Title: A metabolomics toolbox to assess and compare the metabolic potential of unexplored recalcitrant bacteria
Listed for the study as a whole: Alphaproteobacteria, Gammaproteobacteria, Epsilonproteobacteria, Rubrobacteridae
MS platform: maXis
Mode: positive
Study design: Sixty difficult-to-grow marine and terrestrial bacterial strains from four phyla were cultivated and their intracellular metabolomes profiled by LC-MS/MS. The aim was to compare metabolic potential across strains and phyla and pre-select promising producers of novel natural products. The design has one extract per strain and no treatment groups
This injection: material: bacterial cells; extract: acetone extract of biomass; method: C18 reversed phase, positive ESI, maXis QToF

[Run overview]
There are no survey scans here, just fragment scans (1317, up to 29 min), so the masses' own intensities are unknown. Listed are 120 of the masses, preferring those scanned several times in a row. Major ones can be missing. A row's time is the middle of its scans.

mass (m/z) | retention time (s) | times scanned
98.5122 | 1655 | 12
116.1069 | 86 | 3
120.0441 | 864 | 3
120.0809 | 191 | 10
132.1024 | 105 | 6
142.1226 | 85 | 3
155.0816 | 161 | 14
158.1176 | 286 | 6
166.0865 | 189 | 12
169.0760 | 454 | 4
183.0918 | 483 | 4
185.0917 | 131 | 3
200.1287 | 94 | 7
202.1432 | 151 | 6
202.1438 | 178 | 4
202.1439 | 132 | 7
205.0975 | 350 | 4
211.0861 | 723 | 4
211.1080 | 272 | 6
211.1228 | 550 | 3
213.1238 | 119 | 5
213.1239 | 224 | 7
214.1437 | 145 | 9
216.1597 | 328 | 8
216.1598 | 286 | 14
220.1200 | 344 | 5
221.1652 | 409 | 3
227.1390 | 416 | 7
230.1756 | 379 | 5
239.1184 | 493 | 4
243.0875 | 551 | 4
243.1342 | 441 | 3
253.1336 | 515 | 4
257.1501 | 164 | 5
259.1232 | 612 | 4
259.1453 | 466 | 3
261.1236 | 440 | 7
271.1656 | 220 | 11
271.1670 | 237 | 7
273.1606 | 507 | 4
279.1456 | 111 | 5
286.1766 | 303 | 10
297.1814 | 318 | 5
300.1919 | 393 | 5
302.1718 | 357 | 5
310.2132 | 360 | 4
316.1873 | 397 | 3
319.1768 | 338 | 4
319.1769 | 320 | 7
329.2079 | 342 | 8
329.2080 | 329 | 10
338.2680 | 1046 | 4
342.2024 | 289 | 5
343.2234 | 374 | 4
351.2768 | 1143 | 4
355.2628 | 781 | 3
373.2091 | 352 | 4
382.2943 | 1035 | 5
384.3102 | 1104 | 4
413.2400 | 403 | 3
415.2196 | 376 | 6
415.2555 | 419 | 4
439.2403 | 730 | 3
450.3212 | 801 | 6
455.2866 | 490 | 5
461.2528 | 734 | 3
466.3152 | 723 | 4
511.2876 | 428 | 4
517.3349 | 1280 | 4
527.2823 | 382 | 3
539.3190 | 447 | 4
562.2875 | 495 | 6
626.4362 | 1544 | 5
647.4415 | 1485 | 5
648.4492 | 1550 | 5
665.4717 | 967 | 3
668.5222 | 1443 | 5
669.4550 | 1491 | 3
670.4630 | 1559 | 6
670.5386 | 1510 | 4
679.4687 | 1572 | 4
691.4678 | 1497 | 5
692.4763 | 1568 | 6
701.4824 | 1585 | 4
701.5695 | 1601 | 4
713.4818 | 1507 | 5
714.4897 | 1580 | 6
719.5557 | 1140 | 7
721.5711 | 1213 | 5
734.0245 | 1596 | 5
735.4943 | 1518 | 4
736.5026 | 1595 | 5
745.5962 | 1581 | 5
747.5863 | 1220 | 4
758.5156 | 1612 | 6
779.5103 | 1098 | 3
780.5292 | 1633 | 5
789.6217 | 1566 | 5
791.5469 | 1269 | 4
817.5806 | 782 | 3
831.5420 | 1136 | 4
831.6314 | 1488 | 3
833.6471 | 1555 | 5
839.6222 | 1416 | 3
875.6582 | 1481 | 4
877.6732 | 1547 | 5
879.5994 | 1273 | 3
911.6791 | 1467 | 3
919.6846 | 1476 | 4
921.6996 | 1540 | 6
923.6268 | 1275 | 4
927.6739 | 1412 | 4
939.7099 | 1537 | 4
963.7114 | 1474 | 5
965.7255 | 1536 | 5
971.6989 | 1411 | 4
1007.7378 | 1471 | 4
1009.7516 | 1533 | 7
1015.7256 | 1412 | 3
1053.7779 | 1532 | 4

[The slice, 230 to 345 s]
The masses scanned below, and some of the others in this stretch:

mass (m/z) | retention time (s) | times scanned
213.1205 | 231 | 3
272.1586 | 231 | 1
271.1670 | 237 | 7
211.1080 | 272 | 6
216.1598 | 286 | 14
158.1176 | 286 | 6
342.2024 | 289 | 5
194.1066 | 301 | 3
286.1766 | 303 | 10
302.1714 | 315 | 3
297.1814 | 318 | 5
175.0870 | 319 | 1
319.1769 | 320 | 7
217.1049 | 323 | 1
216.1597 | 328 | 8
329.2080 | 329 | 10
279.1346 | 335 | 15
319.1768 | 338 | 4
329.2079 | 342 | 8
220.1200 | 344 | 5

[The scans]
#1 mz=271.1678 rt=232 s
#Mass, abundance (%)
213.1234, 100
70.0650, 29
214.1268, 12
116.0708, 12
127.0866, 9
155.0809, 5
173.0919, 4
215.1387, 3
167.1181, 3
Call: Ion C13H23N2O4+, likely [M+H]+ of C13H22N2O4; structure open.
Possible structures for C13H22N2O4 [M+H]+ (probability): CC(=O)CC(C)(C)NCC(=O)N1CCCC1C(=O)O (in silico) (17%) | none of these (83%)
Fragment ions: 70.0650 C4H8N+ | 116.0708 C5H10NO2+ | 127.0866 C6H11N2O+ | 155.0809 C7H11N2O2+ | 213.1234 C10H17N2O3+

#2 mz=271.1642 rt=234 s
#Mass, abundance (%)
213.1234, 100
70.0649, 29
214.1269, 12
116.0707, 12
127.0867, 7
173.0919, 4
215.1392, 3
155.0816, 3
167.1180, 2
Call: Ion C13H23N2O4+, likely [M+H]+ of C13H22N2O4; structure open. Likely class: Carboxylic acids and derivatives.
Possible structures for C13H22N2O4 [M+H]+ (probability): CC(=O)CC(C)(C)NCC(=O)N1CCCC1C(=O)O (in silico) (17%) | none of these (83%)
Fragment ions: 70.0649 C4H8N+ | 116.0707 C5H10NO2+ | 127.0867 C6H11N2O+ | 213.1234 C10H17N2O3+

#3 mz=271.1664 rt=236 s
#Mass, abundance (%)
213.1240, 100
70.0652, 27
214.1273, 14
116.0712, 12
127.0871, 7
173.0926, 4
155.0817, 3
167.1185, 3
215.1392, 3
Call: Ion C13H23N2O4+, likely [M+H]+ of C13H22N2O4; structure open. Likely class: Carboxylic acids and derivatives.
Possible structures for C13H22N2O4 [M+H]+ (probability): CC(=O)CC(C)(C)NCC(=O)N1CCCC1C(=O)O (in silico) (17%) | none of these (83%)
Fragment ions: 70.0652 C4H8N+ | 116.0712 C5H10NO2+ | 127.0871 C6H11N2O+ | 173.0926 C7H13N2O3+ | 213.1240 C10H17N2O3+

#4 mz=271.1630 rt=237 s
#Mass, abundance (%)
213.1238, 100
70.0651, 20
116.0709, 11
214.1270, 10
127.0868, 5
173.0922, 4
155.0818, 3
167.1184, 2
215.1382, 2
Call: Best ion formula, uncertain: C13H23N2O4+. A better scan would help confirm this.
Possible structures for C13H22N2O4 [M+H]+ (probability): CC(=O)CC(C)(C)NCC(=O)N1CCCC1C(=O)O (in silico) (11%) | none of these (89%)
Fragment ions: 70.0651 C4H8N+ | 116.0709 C5H10NO2+ | 127.0868 C6H11N2O+ | 173.0922 C7H13N2O3+ | 213.1238 C10H17N2O3+

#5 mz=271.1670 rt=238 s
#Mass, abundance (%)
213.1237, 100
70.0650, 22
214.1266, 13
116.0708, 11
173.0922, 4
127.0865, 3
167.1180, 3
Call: Ion C13H23N2O4+, likely [M+H]+ of C13H22N2O4; structure open.
Possible structures for C13H22N2O4 [M+H]+ (probability): CC(=O)CC(C)(C)NCC(=O)N1CCCC1C(=O)O (in silico) (17%) | none of these (83%)
Fragment ions: 70.0650 C4H8N+ | 116.0708 C5H10NO2+ | 173.0922 C7H13N2O3+ | 213.1237 C10H17N2O3+

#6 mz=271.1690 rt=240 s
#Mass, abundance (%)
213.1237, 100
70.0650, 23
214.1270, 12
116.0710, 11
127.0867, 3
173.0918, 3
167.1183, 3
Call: Fragments with one fitting formula: 70.0650 C4H8N+. Commonly read as 70.0650 (proline immonium), though other structures fit.

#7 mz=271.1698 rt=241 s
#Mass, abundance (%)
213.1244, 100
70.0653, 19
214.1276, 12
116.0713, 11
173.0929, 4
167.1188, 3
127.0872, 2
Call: Fragments with one fitting formula: 70.0653 C4H8N+. Commonly read as 70.0653 (proline immonium), though other structures fit.

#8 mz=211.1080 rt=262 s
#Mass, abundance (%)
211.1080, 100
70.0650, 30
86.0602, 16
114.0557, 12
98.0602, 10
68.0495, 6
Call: Tentatively Cyclic-Pro-hyp, O=C1C2CC(O)CN2C(=O)C2CCCN12 or a related isomer (C10H14N2O3, [M+H]+). Likely class: Carboxylic acids and derivatives.
Fragment ions: 68.0495 C4H6N+ | 70.0650 C4H8N+ | 86.0602 C4H8NO+ | 98.0602 C5H8NO+ | 114.0557 C5H8NO2+ | 211.1080 C10H15N2O3+ (precursor)

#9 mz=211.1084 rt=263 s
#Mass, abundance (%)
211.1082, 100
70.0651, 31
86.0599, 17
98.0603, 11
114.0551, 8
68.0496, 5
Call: Tentatively Cyclic-Pro-hyp, O=C1C2CC(O)CN2C(=O)C2CCCN12 or a related isomer (C10H14N2O3, [M+H]+). Likely class: Carboxylic acids and derivatives.
Fragment ions: 68.0496 C4H6N+ | 70.0651 C4H8N+ | 86.0599 C4H8NO+ | 98.0603 C5H8NO+ | 114.0551 C5H8NO2+ | 211.1082 C10H15N2O3+ (precursor)

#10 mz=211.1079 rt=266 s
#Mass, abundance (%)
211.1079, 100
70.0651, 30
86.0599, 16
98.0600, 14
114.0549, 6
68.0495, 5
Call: Tentatively Cyclic-Pro-hyp, O=C1C2CC(O)CN2C(=O)C2CCCN12 or a related isomer (C10H14N2O3, [M+H]+).
Fragment ions: 68.0495 C4H6N+ | 70.0651 C4H8N+ | 86.0599 C4H8NO+ | 98.0600 C5H8NO+ | 114.0549 C5H8NO2+ | 211.1079 C10H15N2O3+ (precursor)

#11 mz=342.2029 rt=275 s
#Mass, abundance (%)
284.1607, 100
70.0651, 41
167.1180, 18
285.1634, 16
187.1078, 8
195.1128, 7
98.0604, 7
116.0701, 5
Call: Ion C16H28N3O5+, likely [M+H]+ of C16H27N3O5; structure open.
Fragment ions: 70.0651 C4H8N+ | 98.0604 C5H8NO+ | 116.0701 C5H10NO2+ | 167.1180 C9H15N2O+ | 187.1078 C8H15N2O3+ | 195.1128 C10H15N2O2+ | 284.1607 C13H22N3O4+

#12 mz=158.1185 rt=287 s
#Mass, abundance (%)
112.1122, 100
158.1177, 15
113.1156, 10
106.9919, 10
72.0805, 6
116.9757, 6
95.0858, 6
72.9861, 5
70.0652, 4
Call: Ion C8H16NO2+, likely [M+H]+ of C8H15NO2; structure open. Likely class: Carboxylic acids and derivatives.
Fragment ions: 70.0652 C4H8N+ | 72.0805 C4H10N+ | 95.0858 C7H11+ | 112.1122 C7H14N+ | 158.1177 C8H16NO2+ (precursor)

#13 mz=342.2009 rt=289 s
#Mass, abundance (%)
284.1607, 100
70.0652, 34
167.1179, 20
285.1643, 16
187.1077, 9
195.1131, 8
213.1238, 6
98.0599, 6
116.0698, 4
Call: Ion C16H28N3O5+, likely [M+H]+ of C16H27N3O5; structure open.
Fragment ions: 70.0652 C4H8N+ | 98.0599 C5H8NO+ | 167.1179 C9H15N2O+ | 187.1077 C8H15N2O3+ | 195.1131 C10H15N2O2+ | 213.1238 C10H17N2O3+ | 284.1607 C13H22N3O4+

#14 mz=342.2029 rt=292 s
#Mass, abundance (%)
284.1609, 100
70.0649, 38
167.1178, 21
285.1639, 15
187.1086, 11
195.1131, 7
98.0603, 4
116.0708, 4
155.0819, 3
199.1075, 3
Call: Ion C16H28N3O5+, likely [M+H]+ of C16H27N3O5; structure open.
Fragment ions: 70.0649 C4H8N+ | 98.0603 C5H8NO+ | 167.1178 C9H15N2O+ | 187.1086 C8H15N2O3+ | 195.1131 C10H15N2O2+ | 284.1609 C13H22N3O4+

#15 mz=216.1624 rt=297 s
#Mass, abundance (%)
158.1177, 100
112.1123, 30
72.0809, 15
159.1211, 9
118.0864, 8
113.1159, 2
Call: Unassigned.

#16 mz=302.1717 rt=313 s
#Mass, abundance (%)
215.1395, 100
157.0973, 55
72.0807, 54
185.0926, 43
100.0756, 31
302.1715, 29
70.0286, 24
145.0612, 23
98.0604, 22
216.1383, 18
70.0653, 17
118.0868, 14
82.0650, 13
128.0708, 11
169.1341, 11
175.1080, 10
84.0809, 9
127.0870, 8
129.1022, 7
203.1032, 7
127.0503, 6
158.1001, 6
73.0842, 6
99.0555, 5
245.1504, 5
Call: Best ion formula, uncertain: C13H24N3O5+.
Fragment ions: 70.0286 C3H4NO+ | 70.0653 C4H8N+ | 72.0807 C4H10N+ | 82.0650 C5H8N+ | 84.0809 C5H10N+ | 98.0604 C5H8NO+ | 99.0555 C4H7N2O+ | 100.0756 C5H10NO+ | 118.0868 C5H12NO2+ | 127.0503 C5H7N2O2+ | 127.0870 C6H11N2O+ | 128.0708 C6H10NO2+ | 129.1022 C6H13N2O+ | 145.0612 C5H9N2O3+ | 157.0973 C7H13N2O2+ | 169.1341 C9H17N2O+ | 175.1080 C7H15N2O3+ | 185.0926 C8H13N2O3+ | 203.1032 C8H15N2O4+ | 215.1395 C10H19N2O3+ | 245.1504 C11H21N2O4+ | 302.1715 C13H24N3O5+ (precursor)

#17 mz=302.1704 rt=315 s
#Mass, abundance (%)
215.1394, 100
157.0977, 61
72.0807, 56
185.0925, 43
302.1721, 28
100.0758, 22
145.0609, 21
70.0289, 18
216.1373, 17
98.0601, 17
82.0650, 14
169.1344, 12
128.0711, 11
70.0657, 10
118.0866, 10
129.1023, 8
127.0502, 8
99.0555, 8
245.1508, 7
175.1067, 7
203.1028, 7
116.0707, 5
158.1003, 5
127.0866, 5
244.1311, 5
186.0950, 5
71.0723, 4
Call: Best ion formula, uncertain: C13H24N3O5+.
Fragment ions: 70.0289 C3H4NO+ | 70.0657 C4H8N+ | 72.0807 C4H10N+ | 82.0650 C5H8N+ | 98.0601 C5H8NO+ | 99.0555 C4H7N2O+ | 100.0758 C5H10NO+ | 116.0707 C5H10NO2+ | 118.0866 C5H12NO2+ | 127.0502 C5H7N2O2+ | 127.0866 C6H11N2O+ | 128.0711 C6H10NO2+ | 129.1023 C6H13N2O+ | 145.0609 C5H9N2O3+ | 157.0977 C7H13N2O2+ | 169.1344 C9H17N2O+ | 175.1067 C7H15N2O3+ | 185.0925 C8H13N2O3+ | 203.1028 C8H15N2O4+ | 215.1394 C10H19N2O3+ | 245.1508 C11H21N2O4+ | 302.1721 C13H24N3O5+ (precursor)

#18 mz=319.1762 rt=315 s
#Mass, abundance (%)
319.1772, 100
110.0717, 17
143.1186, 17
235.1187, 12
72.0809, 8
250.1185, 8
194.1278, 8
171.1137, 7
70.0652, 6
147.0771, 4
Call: Candidate ion formulas, none certain: C16H23N4O3+, score 0.75. If right, neutral C16H22N4O3, [M+H]+. Assuming C16H23N4O3+: peaks explained: 250.1185 C12H16N3O3+, 235.1187 C11H15N4O2+, 194.1278 C10H16N3O+, 171.1137 C8H15N2O2+, 147.0771 C5H11N2O3+, 143.1186 C7H15N2O+, 110.0717 C5H8N3+, 72.0809 C4H10N+, 70.0652 C4H8N+.

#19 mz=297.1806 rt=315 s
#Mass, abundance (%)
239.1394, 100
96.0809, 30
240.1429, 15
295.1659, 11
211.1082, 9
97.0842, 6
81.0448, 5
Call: Candidate ion formulas, none certain: C15H25N2O4+, score 0.59. If right, neutral C15H24N2O4, [M+H]+. Assuming C15H25N2O4+: assigned product ions: 239.1394 C12H19N2O3+, 211.1082 C10H15N2O3+, 96.0809 C6H10N+, 81.0448 C4H5N2+.

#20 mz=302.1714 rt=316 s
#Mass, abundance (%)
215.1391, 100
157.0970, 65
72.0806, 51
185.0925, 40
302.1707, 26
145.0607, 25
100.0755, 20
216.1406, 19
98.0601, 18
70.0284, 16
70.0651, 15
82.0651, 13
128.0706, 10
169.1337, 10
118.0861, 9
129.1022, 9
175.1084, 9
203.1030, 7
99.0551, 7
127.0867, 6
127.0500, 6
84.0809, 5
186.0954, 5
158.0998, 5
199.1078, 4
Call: Best ion formula, uncertain: C13H24N3O5+.
Fragment ions: 70.0284 C3H4NO+ | 70.0651 C4H8N+ | 72.0806 C4H10N+ | 82.0651 C5H8N+ | 84.0809 C5H10N+ | 98.0601 C5H8NO+ | 99.0551 C4H7N2O+ | 100.0755 C5H10NO+ | 118.0861 C5H12NO2+ | 127.0500 C5H7N2O2+ | 127.0867 C6H11N2O+ | 128.0706 C6H10NO2+ | 129.1022 C6H13N2O+ | 145.0607 C5H9N2O3+ | 157.0970 C7H13N2O2+ | 169.1337 C9H17N2O+ | 175.1084 C7H15N2O3+ | 185.0925 C8H13N2O3+ | 203.1030 C8H15N2O4+ | 215.1391 C10H19N2O3+ | 302.1707 C13H24N3O5+ (precursor)

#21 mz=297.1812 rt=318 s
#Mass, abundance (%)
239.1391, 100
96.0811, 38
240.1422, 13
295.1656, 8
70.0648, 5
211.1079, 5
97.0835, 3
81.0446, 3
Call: Candidate ion formulas, none certain: C15H25N2O4+, score 0.64. If right, neutral C15H24N2O4, [M+H]+. Assuming C15H25N2O4+: peaks explained: 239.1391 C12H19N2O3+, 211.1079 C10H15N2O3+, 96.0811 C6H10N+, 70.0648 C4H8N+.

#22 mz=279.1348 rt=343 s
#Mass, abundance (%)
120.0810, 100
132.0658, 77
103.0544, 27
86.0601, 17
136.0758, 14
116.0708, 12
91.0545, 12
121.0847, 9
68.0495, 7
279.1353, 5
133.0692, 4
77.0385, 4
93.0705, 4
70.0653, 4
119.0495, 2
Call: Tentatively tyrosyl-proline, NC(Cc1ccc(O)cc1)C(=O)N1CCCC1C(=O)O or a related isomer (C14H18N2O4, [M+H]+).
Fragment ions: 68.0495 C4H6N+ | 77.0385 C6H5+ | 86.0601 C4H8NO+ | 91.0545 C7H7+ | 103.0544 C8H7+ | 116.0708 C5H10NO2+ | 120.0810 C8H10N+ | 132.0658 C5H10NO3+ | 136.0758 C8H10NO+ | 279.1353 C14H19N2O4+ (precursor)

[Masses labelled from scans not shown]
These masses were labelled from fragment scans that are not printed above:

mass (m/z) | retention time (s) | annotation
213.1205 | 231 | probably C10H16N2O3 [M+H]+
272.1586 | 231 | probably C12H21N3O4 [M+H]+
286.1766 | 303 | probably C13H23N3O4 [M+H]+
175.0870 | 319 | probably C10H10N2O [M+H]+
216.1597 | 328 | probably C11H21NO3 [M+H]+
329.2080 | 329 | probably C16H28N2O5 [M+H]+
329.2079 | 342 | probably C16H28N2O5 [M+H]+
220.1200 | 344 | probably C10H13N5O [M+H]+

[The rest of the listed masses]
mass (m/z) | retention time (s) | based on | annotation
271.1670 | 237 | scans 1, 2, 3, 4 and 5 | probably C13H22N2O4 [M+H]+
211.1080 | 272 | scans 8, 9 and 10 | tentatively Cyclic-Pro-hyp or an isomer, C10H14N2O3 [M+H]+
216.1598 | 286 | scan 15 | no label
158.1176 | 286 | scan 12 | probably C8H15NO2 [M+H]+
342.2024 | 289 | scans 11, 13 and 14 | probably C16H27N3O5 [M+H]+
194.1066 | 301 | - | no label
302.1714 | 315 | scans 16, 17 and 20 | tentatively C13H24N3O5+
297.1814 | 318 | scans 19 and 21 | no label
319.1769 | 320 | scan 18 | no label
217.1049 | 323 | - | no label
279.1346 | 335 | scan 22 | tentatively tyrosyl-proline or an isomer, C14H18N2O4 [M+H]+
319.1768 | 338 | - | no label